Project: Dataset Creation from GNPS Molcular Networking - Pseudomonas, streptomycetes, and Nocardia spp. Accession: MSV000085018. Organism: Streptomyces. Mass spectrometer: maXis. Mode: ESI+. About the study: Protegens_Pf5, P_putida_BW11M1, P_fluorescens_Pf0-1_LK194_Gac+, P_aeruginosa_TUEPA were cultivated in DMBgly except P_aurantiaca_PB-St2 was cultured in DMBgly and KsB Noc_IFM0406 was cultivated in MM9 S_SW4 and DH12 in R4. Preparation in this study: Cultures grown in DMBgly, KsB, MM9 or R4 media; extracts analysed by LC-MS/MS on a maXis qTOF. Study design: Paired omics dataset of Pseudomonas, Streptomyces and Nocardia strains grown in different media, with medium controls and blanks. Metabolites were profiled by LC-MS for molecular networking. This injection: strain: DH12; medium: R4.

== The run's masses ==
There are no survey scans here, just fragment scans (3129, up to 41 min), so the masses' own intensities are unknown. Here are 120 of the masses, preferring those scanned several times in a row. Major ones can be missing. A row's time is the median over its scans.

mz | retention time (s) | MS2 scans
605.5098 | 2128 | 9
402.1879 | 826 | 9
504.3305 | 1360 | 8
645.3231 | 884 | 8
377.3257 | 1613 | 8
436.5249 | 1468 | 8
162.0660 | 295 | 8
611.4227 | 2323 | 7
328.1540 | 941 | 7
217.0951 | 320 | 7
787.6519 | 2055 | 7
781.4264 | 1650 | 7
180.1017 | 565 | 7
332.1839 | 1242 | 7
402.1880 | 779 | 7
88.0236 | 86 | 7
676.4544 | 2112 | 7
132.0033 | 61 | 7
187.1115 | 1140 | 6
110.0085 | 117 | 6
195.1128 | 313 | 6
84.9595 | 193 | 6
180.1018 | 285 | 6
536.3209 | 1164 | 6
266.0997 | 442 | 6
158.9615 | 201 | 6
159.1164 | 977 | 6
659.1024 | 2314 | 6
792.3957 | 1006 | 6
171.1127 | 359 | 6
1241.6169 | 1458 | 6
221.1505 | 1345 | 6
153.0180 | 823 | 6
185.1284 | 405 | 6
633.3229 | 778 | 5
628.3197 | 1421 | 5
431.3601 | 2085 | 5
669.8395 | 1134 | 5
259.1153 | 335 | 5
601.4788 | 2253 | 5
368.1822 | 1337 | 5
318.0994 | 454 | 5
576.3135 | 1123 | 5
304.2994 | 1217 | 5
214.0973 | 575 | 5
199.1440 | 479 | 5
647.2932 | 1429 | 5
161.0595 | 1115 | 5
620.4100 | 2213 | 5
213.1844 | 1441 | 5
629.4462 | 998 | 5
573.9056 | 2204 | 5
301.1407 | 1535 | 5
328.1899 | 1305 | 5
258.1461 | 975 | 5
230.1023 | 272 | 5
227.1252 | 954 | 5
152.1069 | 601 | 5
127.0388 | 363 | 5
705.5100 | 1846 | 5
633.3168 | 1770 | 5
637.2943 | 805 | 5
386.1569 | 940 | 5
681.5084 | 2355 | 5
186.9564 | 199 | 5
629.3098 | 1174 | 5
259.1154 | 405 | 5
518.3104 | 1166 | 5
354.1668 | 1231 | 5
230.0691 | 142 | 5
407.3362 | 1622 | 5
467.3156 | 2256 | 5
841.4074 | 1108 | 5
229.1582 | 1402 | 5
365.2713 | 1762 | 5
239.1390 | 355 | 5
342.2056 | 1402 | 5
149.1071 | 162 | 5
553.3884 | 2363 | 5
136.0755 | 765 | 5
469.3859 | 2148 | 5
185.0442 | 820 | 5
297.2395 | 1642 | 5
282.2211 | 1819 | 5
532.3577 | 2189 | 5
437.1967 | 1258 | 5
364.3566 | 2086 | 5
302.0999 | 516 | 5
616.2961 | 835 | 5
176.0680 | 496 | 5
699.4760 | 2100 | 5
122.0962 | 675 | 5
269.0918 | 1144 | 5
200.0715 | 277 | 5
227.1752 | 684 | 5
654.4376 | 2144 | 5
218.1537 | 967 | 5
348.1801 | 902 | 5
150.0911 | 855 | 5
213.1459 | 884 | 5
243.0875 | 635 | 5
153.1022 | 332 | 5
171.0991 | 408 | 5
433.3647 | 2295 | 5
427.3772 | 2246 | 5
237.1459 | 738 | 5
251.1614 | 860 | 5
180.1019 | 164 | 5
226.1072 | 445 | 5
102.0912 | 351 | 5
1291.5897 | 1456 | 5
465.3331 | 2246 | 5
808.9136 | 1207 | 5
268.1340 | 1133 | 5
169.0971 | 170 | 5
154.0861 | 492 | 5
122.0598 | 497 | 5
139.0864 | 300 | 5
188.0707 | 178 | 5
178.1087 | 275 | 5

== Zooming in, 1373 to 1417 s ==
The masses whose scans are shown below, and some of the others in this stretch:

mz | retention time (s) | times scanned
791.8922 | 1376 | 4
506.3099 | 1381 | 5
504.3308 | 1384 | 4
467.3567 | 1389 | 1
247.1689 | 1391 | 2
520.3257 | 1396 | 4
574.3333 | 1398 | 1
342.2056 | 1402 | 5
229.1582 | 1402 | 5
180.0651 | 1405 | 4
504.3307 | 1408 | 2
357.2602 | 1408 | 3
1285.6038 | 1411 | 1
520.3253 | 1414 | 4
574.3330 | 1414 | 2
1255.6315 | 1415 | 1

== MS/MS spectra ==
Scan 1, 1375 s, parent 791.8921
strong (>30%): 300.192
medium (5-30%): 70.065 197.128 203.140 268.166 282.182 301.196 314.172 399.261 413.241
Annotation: Low-mass fragments fit 70.065 C4H8N+. No formula scored well. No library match.

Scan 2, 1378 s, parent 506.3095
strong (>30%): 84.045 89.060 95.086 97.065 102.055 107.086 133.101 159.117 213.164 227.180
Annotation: Likely formula C28H43NO7 ([M+H]+, ion C28H44NO7+). (p = 0.82).
Peak formulas, by exact mass:
  m/z 227.180 C17H23+
  m/z 213.164 C16H21+
  m/z 159.117 C12H15+
  m/z 133.101 C10H13+
  m/z 107.086 C8H11+
  m/z 102.055 C4H8NO2+
  m/z 97.065 C6H9O+
  m/z 95.086 C7H11+
  m/z 84.045 C4H6NO+

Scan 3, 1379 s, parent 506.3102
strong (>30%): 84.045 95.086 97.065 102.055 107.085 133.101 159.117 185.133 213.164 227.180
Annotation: Likely formula C28H43NO7 ([M+H]+, ion C28H44NO7+). (p = 0.82).
Peak formulas, by exact mass:
  m/z 227.180 C17H23+
  m/z 213.164 C16H21+
  m/z 185.133 C14H17+
  m/z 159.117 C12H15+
  m/z 133.101 C10H13+
  m/z 107.085 C8H11+
  m/z 102.055 C4H8NO2+
  m/z 97.065 C6H9O+
  m/z 95.086 C7H11+
  m/z 84.045 C4H6NO+

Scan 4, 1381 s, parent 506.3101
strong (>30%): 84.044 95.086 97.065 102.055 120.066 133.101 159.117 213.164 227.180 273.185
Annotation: Likely formula C28H43NO7 ([M+H]+, ion C28H44NO7+). (p = 0.82).
Peak formulas, by exact mass:
  m/z 273.185 C18H25O2+
  m/z 227.180 C17H23+
  m/z 213.164 C16H21+
  m/z 159.117 C12H15+
  m/z 133.101 C10H13+
  m/z 120.066 C4H10NO3+
  m/z 102.055 C4H8NO2+
  m/z 97.065 C6H9O+
  m/z 95.086 C7H11+
  m/z 84.044 C4H6NO+

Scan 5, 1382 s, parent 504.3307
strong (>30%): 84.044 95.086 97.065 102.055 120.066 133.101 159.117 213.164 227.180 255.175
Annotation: Ion formula C29H46NO6+; adduct and structure open. (p = 0.94). Likely class: Steroids and steroid derivatives.
Peak formulas, by exact mass:
  m/z 255.175 C18H23O+
  m/z 227.180 C17H23+
  m/z 213.164 C16H21+
  m/z 159.117 C12H15+
  m/z 133.101 C10H13+
  m/z 120.066 C4H10NO3+
  m/z 102.055 C4H8NO2+
  m/z 97.065 C6H9O+
  m/z 95.086 C7H11+
  m/z 84.044 C4H6NO+

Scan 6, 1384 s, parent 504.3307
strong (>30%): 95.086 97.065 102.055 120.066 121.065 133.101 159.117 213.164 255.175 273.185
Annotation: Likely formula C29H45NO6 ([M+H]+, ion C29H46NO6+). (p = 0.75). Likely class: Steroids and steroid derivatives.
Peak formulas, by exact mass:
  m/z 273.185 C18H25O2+
  m/z 255.175 C18H23O+
  m/z 213.164 C16H21+
  m/z 159.117 C12H15+
  m/z 133.101 C10H13+
  m/z 121.065 C8H9O+
  m/z 120.066 C4H10NO3+
  m/z 102.055 C4H8NO2+
  m/z 97.065 C6H9O+
  m/z 95.086 C7H11+
Ranked candidates for C29H45NO6 [M+H]+:
  CC(O)C(NC(=O)CC(C)C1CCC2C3C(C=O)CC4CC(C=O)CCC4(C)C3CCC12C)C(=O)O (in silico) (13%)
  not listed (87%)

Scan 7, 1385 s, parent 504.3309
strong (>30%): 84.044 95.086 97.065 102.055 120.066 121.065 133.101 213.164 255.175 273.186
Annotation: Ion formula C29H46NO6+; adduct and structure open. (p = 0.94). Likely class: Steroids and steroid derivatives.
Peak formulas, by exact mass:
  m/z 273.186 C18H25O2+
  m/z 255.175 C18H23O+
  m/z 213.164 C16H21+
  m/z 133.101 C10H13+
  m/z 121.065 C8H9O+
  m/z 120.066 C4H10NO3+
  m/z 102.055 C4H8NO2+
  m/z 97.065 C6H9O+
  m/z 95.086 C7H11+
  m/z 84.044 C4H6NO+

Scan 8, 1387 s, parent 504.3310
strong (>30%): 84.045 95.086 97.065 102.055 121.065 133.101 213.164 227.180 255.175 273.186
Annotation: Ion formula C29H46NO6+; adduct and structure open. (p = 0.94). Likely class: Steroids and steroid derivatives.
Peak formulas, by exact mass:
  m/z 273.186 C18H25O2+
  m/z 255.175 C18H23O+
  m/z 227.180 C17H23+
  m/z 213.164 C16H21+
  m/z 133.101 C10H13+
  m/z 121.065 C8H9O+
  m/z 102.055 C4H8NO2+
  m/z 97.065 C6H9O+
  m/z 95.086 C7H11+
  m/z 84.045 C4H6NO+

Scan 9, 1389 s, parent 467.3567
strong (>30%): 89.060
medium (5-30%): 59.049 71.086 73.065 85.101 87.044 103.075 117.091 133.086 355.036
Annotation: Likely formula C24H50O8 ([M+H]+, ion C24H51O8+). (p = 0.92). Likely class: Organooxygen compounds.
Peak formulas, by exact mass:
  m/z 133.086 C6H13O3+
  m/z 117.091 C6H13O2+
  m/z 103.075 C5H11O2+
  m/z 89.060 C4H9O2+
  m/z 87.044 C4H7O2+
  m/z 85.101 C6H13+
  m/z 73.065 C4H9O+
  m/z 71.086 C5H11+
  m/z 59.049 C3H7O+
Ranked candidates for C24H50O8 [M+H]+:
  CCCCCCCCCCOCCOCCOCCOCCOCCOCCOCCO (47%)
  not listed (53%)

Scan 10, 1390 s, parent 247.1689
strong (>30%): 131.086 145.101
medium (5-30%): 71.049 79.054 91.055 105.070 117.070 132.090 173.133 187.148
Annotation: Ion formula C16H23O2+; adduct and structure open. (p = 1.00).
Peak formulas, by exact mass:
  m/z 187.148 C14H19+ (C2H4O2 lost)
  m/z 173.133 C13H17+ (C3H6O2 lost)
  m/z 145.101 C11H13+
  m/z 131.086 C10H11+
  m/z 117.070 C9H9+
  m/z 105.070 C8H9+
  m/z 91.055 C7H7+
  m/z 79.054 C6H7+
  m/z 71.049 C4H7O+

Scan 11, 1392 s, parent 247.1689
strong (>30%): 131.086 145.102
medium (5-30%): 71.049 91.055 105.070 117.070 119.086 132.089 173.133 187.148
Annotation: Ion formula C16H23O2+; adduct and structure open. (p = 1.00).
Peak formulas, by exact mass:
  m/z 187.148 C14H19+ (C2H4O2 lost)
  m/z 173.133 C13H17+ (C3H6O2 lost)
  m/z 145.102 C11H13+
  m/z 131.086 C10H11+
  m/z 119.086 C9H11+
  m/z 117.070 C9H9+
  m/z 105.070 C8H9+
  m/z 91.055 C7H7+
  m/z 71.049 C4H7O+

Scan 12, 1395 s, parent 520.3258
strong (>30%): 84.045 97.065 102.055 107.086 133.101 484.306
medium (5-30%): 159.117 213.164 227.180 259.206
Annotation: Likely formula C29H45NO7 ([M+H]+, ion C29H46NO7+). (p = 0.81).
Peak formulas, by exact mass:
  m/z 484.306 C29H42NO5+ (2 H2O lost)
  m/z 259.206 C18H27O+
  m/z 227.180 C17H23+
  m/z 213.164 C16H21+
  m/z 159.117 C12H15+
  m/z 133.101 C10H13+
  m/z 107.086 C8H11+
  m/z 102.055 C4H8NO2+
  m/z 97.065 C6H9O+
  m/z 84.045 C4H6NO+
Ranked candidates for C29H45NO7 [M+H]+:
  COC(=O)CCC(C)C1CCC2C3C(=NO)CC4CC(OC(C)=O)CCC4(C)C3CC(OC(C)=O)C12C (8%)
  CC(O)C(NC(=O)CCC(C)C1CCC2C3C(C=O)CC4CC(=O)CCC4(C)C3CC(O)C12C)C(=O)O (in silico) (8%)
  not listed (84%)

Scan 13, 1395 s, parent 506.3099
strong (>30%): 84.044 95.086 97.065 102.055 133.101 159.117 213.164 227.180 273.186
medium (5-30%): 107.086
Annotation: Likely formula C28H43NO7 ([M+H]+, ion C28H44NO7+). (p = 0.82).
Peak formulas, by exact mass:
  m/z 273.186 C18H25O2+
  m/z 227.180 C17H23+
  m/z 213.164 C16H21+
  m/z 159.117 C12H15+
  m/z 133.101 C10H13+
  m/z 107.086 C8H11+
  m/z 102.055 C4H8NO2+
  m/z 97.065 C6H9O+
  m/z 95.086 C7H11+
  m/z 84.044 C4H6NO+

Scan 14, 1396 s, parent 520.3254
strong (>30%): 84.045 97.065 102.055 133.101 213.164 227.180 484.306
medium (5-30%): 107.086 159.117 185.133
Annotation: Likely formula C29H45NO7 ([M+H]+, ion C29H46NO7+). (p = 0.81).
Peak formulas, by exact mass:
  m/z 484.306 C29H42NO5+ (2 H2O lost)
  m/z 227.180 C17H23+
  m/z 213.164 C16H21+
  m/z 185.133 C14H17+
  m/z 159.117 C12H15+
  m/z 133.101 C10H13+
  m/z 107.086 C8H11+
  m/z 102.055 C4H8NO2+
  m/z 97.065 C6H9O+
  m/z 84.045 C4H6NO+
Ranked candidates for C29H45NO7 [M+H]+:
  COC(=O)CCC(C)C1CCC2C3C(=NO)CC4CC(OC(C)=O)CCC4(C)C3CC(OC(C)=O)C12C (8%)
  CC(O)C(NC(=O)CCC(C)C1CCC2C3C(C=O)CC4CC(=O)CCC4(C)C3CC(O)C12C)C(=O)O (in silico) (8%)
  not listed (84%)

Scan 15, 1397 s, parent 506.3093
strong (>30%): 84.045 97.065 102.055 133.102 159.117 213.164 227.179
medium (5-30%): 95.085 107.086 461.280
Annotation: Likely formula C28H43NO7 ([M+H]+, ion C28H44NO7+). (p = 0.81).
Peak formulas, by exact mass:
  m/z 461.280 C26H39NO6+•
  m/z 227.179 C17H23+
  m/z 213.164 C16H21+
  m/z 159.117 C12H15+
  m/z 133.102 C10H13+
  m/z 107.086 C8H11+
  m/z 102.055 C4H8NO2+
  m/z 97.065 C6H9O+
  m/z 95.085 C7H11+
  m/z 84.045 C4H6NO+

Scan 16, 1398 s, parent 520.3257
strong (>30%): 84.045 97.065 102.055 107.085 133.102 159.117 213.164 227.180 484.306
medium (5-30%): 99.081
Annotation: Likely formula C29H45NO7 ([M+H]+, ion C29H46NO7+). (p = 0.81).
Peak formulas, by exact mass:
  m/z 484.306 C29H42NO5+ (2 H2O lost)
  m/z 227.180 C17H23+
  m/z 213.164 C16H21+
  m/z 159.117 C12H15+
  m/z 133.102 C10H13+
  m/z 107.085 C8H11+
  m/z 102.055 C4H8NO2+
  m/z 99.081 C6H11O+
  m/z 97.065 C6H9O+
  m/z 84.045 C4H6NO+
Ranked candidates for C29H45NO7 [M+H]+:
  COC(=O)CCC(C)C1CCC2C3C(=NO)CC4CC(OC(C)=O)CCC4(C)C3CC(OC(C)=O)C12C (8%)
  CC(O)C(NC(=O)CCC(C)C1CCC2C3C(C=O)CC4CC(=O)CCC4(C)C3CC(O)C12C)C(=O)O (in silico) (8%)
  not listed (84%)

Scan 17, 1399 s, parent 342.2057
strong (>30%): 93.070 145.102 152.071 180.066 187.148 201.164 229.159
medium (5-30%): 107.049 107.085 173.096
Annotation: Ion formula probably C21H28NO3+. (p = 0.90).
Peak formulas, by exact mass:
  m/z 229.159 C16H21O+
  m/z 201.164 C15H21+
  m/z 187.148 C14H19+
  m/z 180.066 C9H10NO3+
  m/z 173.096 C12H13O+
  m/z 152.071 C8H10NO2+
  m/z 145.102 C11H13+
  m/z 107.085 C8H11+
  m/z 107.049 C7H7O+
  m/z 93.070 C7H9+

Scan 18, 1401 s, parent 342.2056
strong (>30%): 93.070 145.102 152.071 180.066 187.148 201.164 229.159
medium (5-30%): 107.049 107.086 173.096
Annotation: Ion formula probably C21H28NO3+. (p = 0.90).
Peak formulas, by exact mass:
  m/z 229.159 C16H21O+
  m/z 201.164 C15H21+
  m/z 187.148 C14H19+
  m/z 180.066 C9H10NO3+
  m/z 173.096 C12H13O+
  m/z 152.071 C8H10NO2+
  m/z 145.102 C11H13+
  m/z 107.086 C8H11+
  m/z 107.049 C7H7O+
  m/z 93.070 C7H9+

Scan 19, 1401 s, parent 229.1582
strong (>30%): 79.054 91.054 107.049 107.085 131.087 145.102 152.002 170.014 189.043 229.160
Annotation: Ion formula probably C16H21O+. (p = 0.76).
Peak formulas, by exact mass:
  m/z 229.160 C16H21O+ (precursor)
  m/z 145.102 C11H13+ (C5H8O lost)
  m/z 107.085 C8H11+
  m/z 107.049 C7H7O+
  m/z 91.054 C7H7+
  m/z 79.054 C6H7+

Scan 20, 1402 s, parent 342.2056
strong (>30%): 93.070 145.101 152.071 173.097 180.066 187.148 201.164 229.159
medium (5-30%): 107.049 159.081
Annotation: Ion formula probably C21H28NO3+. (p = 0.90).
Peak formulas, by exact mass:
  m/z 229.159 C16H21O+
  m/z 201.164 C15H21+
  m/z 187.148 C14H19+
  m/z 180.066 C9H10NO3+
  m/z 173.097 C12H13O+
  m/z 159.081 C11H11O+
  m/z 152.071 C8H10NO2+
  m/z 145.101 C11H13+
  m/z 107.049 C7H7O+
  m/z 93.070 C7H9+

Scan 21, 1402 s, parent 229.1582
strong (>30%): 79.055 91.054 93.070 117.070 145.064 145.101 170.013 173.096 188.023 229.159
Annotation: Ion formula probably C16H21O+. (p = 0.76).
Peak formulas, by exact mass:
  m/z 229.159 C16H21O+ (precursor)
  m/z 173.096 C12H13O+ (C4H8 lost)
  m/z 145.101 C11H13+ (C5H8O lost)
  m/z 145.064 C10H9O+ (C6H12 lost)
  m/z 117.070 C9H9+
  m/z 93.070 C7H9+
  m/z 91.054 C7H7+
  m/z 79.055 C6H7+

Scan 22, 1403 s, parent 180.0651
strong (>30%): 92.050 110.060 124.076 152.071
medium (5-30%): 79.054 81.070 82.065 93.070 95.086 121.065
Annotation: Ion formula C9H10NO3+; adduct and structure open. (p = 1.00).
Peak formulas, by exact mass:
  m/z 152.071 C8H10NO2+ (CO lost)
  m/z 124.076 C7H10NO+ (C2O2 lost)
  m/z 121.065 C8H9O+ (CHNO2 lost)
  m/z 110.060 C6H8NO+ (C3H2O2 lost)
  m/z 93.070 C7H9+ (C2HNO3 lost)
  m/z 92.050 C6H6N+ (C3H4O3 lost)
  m/z 82.065 C5H8N+ (C4H2O3 lost)
  m/z 81.070 C6H9+ (C3HNO3 lost)
  m/z 79.054 C6H7+

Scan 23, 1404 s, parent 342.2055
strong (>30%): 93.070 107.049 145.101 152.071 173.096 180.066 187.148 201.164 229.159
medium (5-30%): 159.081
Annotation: Ion formula probably C21H28NO3+. (p = 0.90).
Peak formulas, by exact mass:
  m/z 229.159 C16H21O+
  m/z 201.164 C15H21+
  m/z 187.148 C14H19+
  m/z 180.066 C9H10NO3+
  m/z 173.096 C12H13O+
  m/z 159.081 C11H11O+
  m/z 152.071 C8H10NO2+
  m/z 145.101 C11H13+
  m/z 107.049 C7H7O+
  m/z 93.070 C7H9+

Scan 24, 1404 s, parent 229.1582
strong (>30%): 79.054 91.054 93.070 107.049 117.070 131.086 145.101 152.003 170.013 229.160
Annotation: Ion formula probably C16H21O+. (p = 0.76).
Peak formulas, by exact mass:
  m/z 229.160 C16H21O+ (precursor)
  m/z 145.101 C11H13+ (C5H8O lost)
  m/z 131.086 C10H11+ (C6H10O lost)
  m/z 117.070 C9H9+
  m/z 107.049 C7H7O+
  m/z 93.070 C7H9+
  m/z 91.054 C7H7+
  m/z 79.054 C6H7+

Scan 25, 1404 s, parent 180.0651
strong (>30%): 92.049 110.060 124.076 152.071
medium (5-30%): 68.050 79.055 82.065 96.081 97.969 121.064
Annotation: Ion formula C9H10NO3+; adduct and structure open. (p = 1.00).
Peak formulas, by exact mass:
  m/z 152.071 C8H10NO2+ (CO lost)
  m/z 124.076 C7H10NO+ (C2O2 lost)
  m/z 121.064 C8H9O+ (CHNO2 lost)
  m/z 110.060 C6H8NO+ (C3H2O2 lost)
  m/z 96.081 C6H10N+ (C3O3 lost)
  m/z 92.049 C6H6N+ (C3H4O3 lost)
  m/z 82.065 C5H8N+ (C4H2O3 lost)
  m/z 79.055 C6H7+
  m/z 68.050 C4H6N+

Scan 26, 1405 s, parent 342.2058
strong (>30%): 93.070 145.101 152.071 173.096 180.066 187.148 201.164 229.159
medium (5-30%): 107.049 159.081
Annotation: Ion formula probably C21H28NO3+. (p = 0.90).
Peak formulas, by exact mass:
  m/z 229.159 C16H21O+
  m/z 201.164 C15H21+
  m/z 187.148 C14H19+
  m/z 180.066 C9H10NO3+
  m/z 173.096 C12H13O+
  m/z 159.081 C11H11O+
  m/z 152.071 C8H10NO2+
  m/z 145.101 C11H13+
  m/z 107.049 C7H7O+
  m/z 93.070 C7H9+

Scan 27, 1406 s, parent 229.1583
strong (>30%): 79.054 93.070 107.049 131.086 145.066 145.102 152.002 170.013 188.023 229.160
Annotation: Ion formula probably C16H21O+. (p = 0.76).
Peak formulas, by exact mass:
  m/z 229.160 C16H21O+ (precursor)
  m/z 145.102 C11H13+ (C5H8O lost)
  m/z 145.066 C10H9O+ (C6H12 lost)
  m/z 131.086 C10H11+ (C6H10O lost)
  m/z 107.049 C7H7O+
  m/z 93.070 C7H9+
  m/z 79.054 C6H7+

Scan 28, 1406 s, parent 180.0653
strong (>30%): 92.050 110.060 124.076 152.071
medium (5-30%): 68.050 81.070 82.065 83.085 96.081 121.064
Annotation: Ion formula C9H10NO3+; adduct and structure open. (p = 1.00).
Peak formulas, by exact mass:
  m/z 152.071 C8H10NO2+ (CO lost)
  m/z 124.076 C7H10NO+ (C2O2 lost)
  m/z 121.064 C8H9O+ (CHNO2 lost)
  m/z 110.060 C6H8NO+ (C3H2O2 lost)
  m/z 96.081 C6H10N+ (C3O3 lost)
  m/z 92.050 C6H6N+ (C3H4O3 lost)
  m/z 82.065 C5H8N+ (C4H2O3 lost)
  m/z 81.070 C6H9+ (C3HNO3 lost)
  m/z 68.050 C4H6N+

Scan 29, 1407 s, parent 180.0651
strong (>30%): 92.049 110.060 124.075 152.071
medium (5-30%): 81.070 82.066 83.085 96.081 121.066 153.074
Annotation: Ion formula C9H10NO3+; adduct and structure open. (p = 1.00).
Peak formulas, by exact mass:
  m/z 152.071 C8H10NO2+ (CO lost)
  m/z 124.075 C7H10NO+ (C2O2 lost)
  m/z 121.066 C8H9O+ (CHNO2 lost)
  m/z 110.060 C6H8NO+ (C3H2O2 lost)
  m/z 96.081 C6H10N+ (C3O3 lost)
  m/z 92.049 C6H6N+ (C3H4O3 lost)
  m/z 82.066 C5H8N+ (C4H2O3 lost)
  m/z 81.070 C6H9+ (C3HNO3 lost)

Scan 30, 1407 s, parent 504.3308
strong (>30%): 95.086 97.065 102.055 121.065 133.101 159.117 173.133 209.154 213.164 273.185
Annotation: Ion formula C29H46NO6+; adduct and structure open. (p = 0.94). Likely class: Steroids and steroid derivatives.
Peak formulas, by exact mass:
  m/z 273.185 C18H25O2+
  m/z 213.164 C16H21+
  m/z 209.154 C13H21O2+
  m/z 173.133 C13H17+
  m/z 159.117 C12H15+
  m/z 133.101 C10H13+
  m/z 121.065 C8H9O+
  m/z 102.055 C4H8NO2+
  m/z 97.065 C6H9O+
  m/z 95.086 C7H11+

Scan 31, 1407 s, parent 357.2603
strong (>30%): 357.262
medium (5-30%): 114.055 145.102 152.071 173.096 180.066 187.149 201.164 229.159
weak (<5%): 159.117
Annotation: Ion formula C18H38NaO5+; adduct and structure open. Another ion of the same compound would help confirm this.

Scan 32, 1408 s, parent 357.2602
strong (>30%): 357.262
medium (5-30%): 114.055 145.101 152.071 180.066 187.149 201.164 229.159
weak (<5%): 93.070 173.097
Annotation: Ion formula C18H38NaO5+; adduct and structure open. Another ion of the same compound would help confirm this.

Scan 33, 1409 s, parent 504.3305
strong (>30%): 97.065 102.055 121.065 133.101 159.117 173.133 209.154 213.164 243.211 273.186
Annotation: Likely formula C29H45NO6 ([M+H]+, ion C29H46NO6+). (p = 0.75). Likely class: Steroids and steroid derivatives.
Peak formulas, by exact mass:
  m/z 273.186 C18H25O2+
  m/z 243.211 C18H27+
  m/z 213.164 C16H21+
  m/z 209.154 C13H21O2+
  m/z 173.133 C13H17+
  m/z 159.117 C12H15+
  m/z 133.101 C10H13+
  m/z 121.065 C8H9O+
  m/z 102.055 C4H8NO2+
  m/z 97.065 C6H9O+
Ranked candidates for C29H45NO6 [M+H]+:
  CC(O)C(NC(=O)CC(C)C1CCC2C3C(C=O)CC4CC(C=O)CCC4(C)C3CCC12C)C(=O)O (in silico) (13%)
  not listed (87%)

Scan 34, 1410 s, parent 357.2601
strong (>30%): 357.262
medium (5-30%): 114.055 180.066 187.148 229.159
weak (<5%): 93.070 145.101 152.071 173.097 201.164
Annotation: Ion formula C18H38NaO5+; adduct and structure open. Another ion of the same compound would help confirm this.

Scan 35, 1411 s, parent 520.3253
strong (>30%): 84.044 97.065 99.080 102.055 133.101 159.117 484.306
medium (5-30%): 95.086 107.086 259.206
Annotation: Likely formula C29H45NO7 ([M+H]+, ion C29H46NO7+). (p = 0.80).
Peak formulas, by exact mass:
  m/z 484.306 C29H42NO5+ (2 H2O lost)
  m/z 259.206 C18H27O+
  m/z 159.117 C12H15+
  m/z 133.101 C10H13+
  m/z 107.086 C8H11+
  m/z 102.055 C4H8NO2+
  m/z 99.080 C6H11O+
  m/z 97.065 C6H9O+
  m/z 95.086 C7H11+
  m/z 84.044 C4H6NO+
Ranked candidates for C29H45NO7 [M+H]+:
  COC(=O)CCC(C)C1CCC2C3C(=NO)CC4CC(OC(C)=O)CCC4(C)C3CC(OC(C)=O)C12C (8%)
  CC(O)C(NC(=O)CCC(C)C1CCC2C3C(C=O)CC4CC(=O)CCC4(C)C3CC(O)C12C)C(=O)O (in silico) (8%)
  not listed (84%)

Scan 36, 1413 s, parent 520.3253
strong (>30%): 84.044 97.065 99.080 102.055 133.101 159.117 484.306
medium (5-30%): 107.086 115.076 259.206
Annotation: Likely formula C29H45NO7 ([M+H]+, ion C29H46NO7+). (p = 0.81).
Peak formulas, by exact mass:
  m/z 484.306 C29H42NO5+ (2 H2O lost)
  m/z 259.206 C18H27O+
  m/z 159.117 C12H15+
  m/z 133.101 C10H13+
  m/z 115.076 C6H11O2+
  m/z 107.086 C8H11+
  m/z 102.055 C4H8NO2+
  m/z 99.080 C6H11O+
  m/z 97.065 C6H9O+
  m/z 84.044 C4H6NO+
Ranked candidates for C29H45NO7 [M+H]+:
  COC(=O)CCC(C)C1CCC2C3C(=NO)CC4CC(OC(C)=O)CCC4(C)C3CC(OC(C)=O)C12C (8%)
  CC(O)C(NC(=O)CCC(C)C1CCC2C3C(C=O)CC4CC(=O)CCC4(C)C3CC(O)C12C)C(=O)O (in silico) (8%)
  not listed (84%)

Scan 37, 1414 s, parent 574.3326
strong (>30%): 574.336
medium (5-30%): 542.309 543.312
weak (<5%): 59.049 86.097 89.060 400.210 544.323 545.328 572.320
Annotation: Precursor loses CH2O to 544.323, CH4O to 542.309. Low-mass fragments fit 89.060 C4H9O2+. No formula scored well. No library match.

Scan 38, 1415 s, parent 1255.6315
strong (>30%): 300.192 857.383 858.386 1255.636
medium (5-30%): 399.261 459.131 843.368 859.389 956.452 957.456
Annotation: Tentatively Actinomycin D, Cc1c2oc3c(C)ccc(C(=O)NC4C(=O)NC(C(C)C)C(=O)N5CCCC5C(=O)N(C)CC(=O)N(C)C(C(C)C)C(=O)OC4C)c3nc-2c(C(=O)NC2C(=O)NC(C(C)C)C(=O)N3CCCC3C(=O)N(C)CC(=O)N(C)C(C(C)C)C(=O)OC2C)c(N)c1=O or a related isomer (C62H86N12O16, [M+H]+). (p = 0.66).
Peak formulas, by exact mass:
  m/z 1255.636 C62H87N12O16+ (precursor)
  m/z 300.192 C14H26N3O4+

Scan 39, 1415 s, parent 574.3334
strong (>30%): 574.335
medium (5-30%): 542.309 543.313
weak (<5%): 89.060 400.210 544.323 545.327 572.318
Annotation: Precursor loses CH4O to 542.309. Low-mass fragments fit 89.060 C4H9O2+. No formula scored well. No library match.

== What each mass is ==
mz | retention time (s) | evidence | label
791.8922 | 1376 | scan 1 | unassigned
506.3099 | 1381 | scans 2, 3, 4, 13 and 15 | probably C28H43NO7 [M+H]+
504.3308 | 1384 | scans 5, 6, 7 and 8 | probably C29H45NO6 [M+H]+
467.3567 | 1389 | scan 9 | probably C24H50O8 [M+H]+
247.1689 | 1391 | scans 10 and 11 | C16H23O2+
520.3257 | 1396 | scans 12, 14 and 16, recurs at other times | probably C29H45NO7 [M+H]+ (perhaps background, or a peak's tail)
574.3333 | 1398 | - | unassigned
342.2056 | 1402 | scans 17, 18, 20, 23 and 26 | tentatively C21H28NO3+
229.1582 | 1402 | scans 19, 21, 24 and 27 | tentatively C16H21O+
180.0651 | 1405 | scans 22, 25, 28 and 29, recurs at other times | C9H10NO3+ (perhaps background, or a peak's tail)
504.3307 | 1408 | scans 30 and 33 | probably C29H45NO6 [M+H]+
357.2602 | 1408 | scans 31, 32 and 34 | probably C18H38NaO5+
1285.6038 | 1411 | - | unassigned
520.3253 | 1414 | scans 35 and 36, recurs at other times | probably C29H45NO7 [M+H]+ (perhaps background, or a peak's tail)
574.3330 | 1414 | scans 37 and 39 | unassigned
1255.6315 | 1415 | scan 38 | tentatively Actinomycin D or an isomer, C62H86N12O16 [M+H]+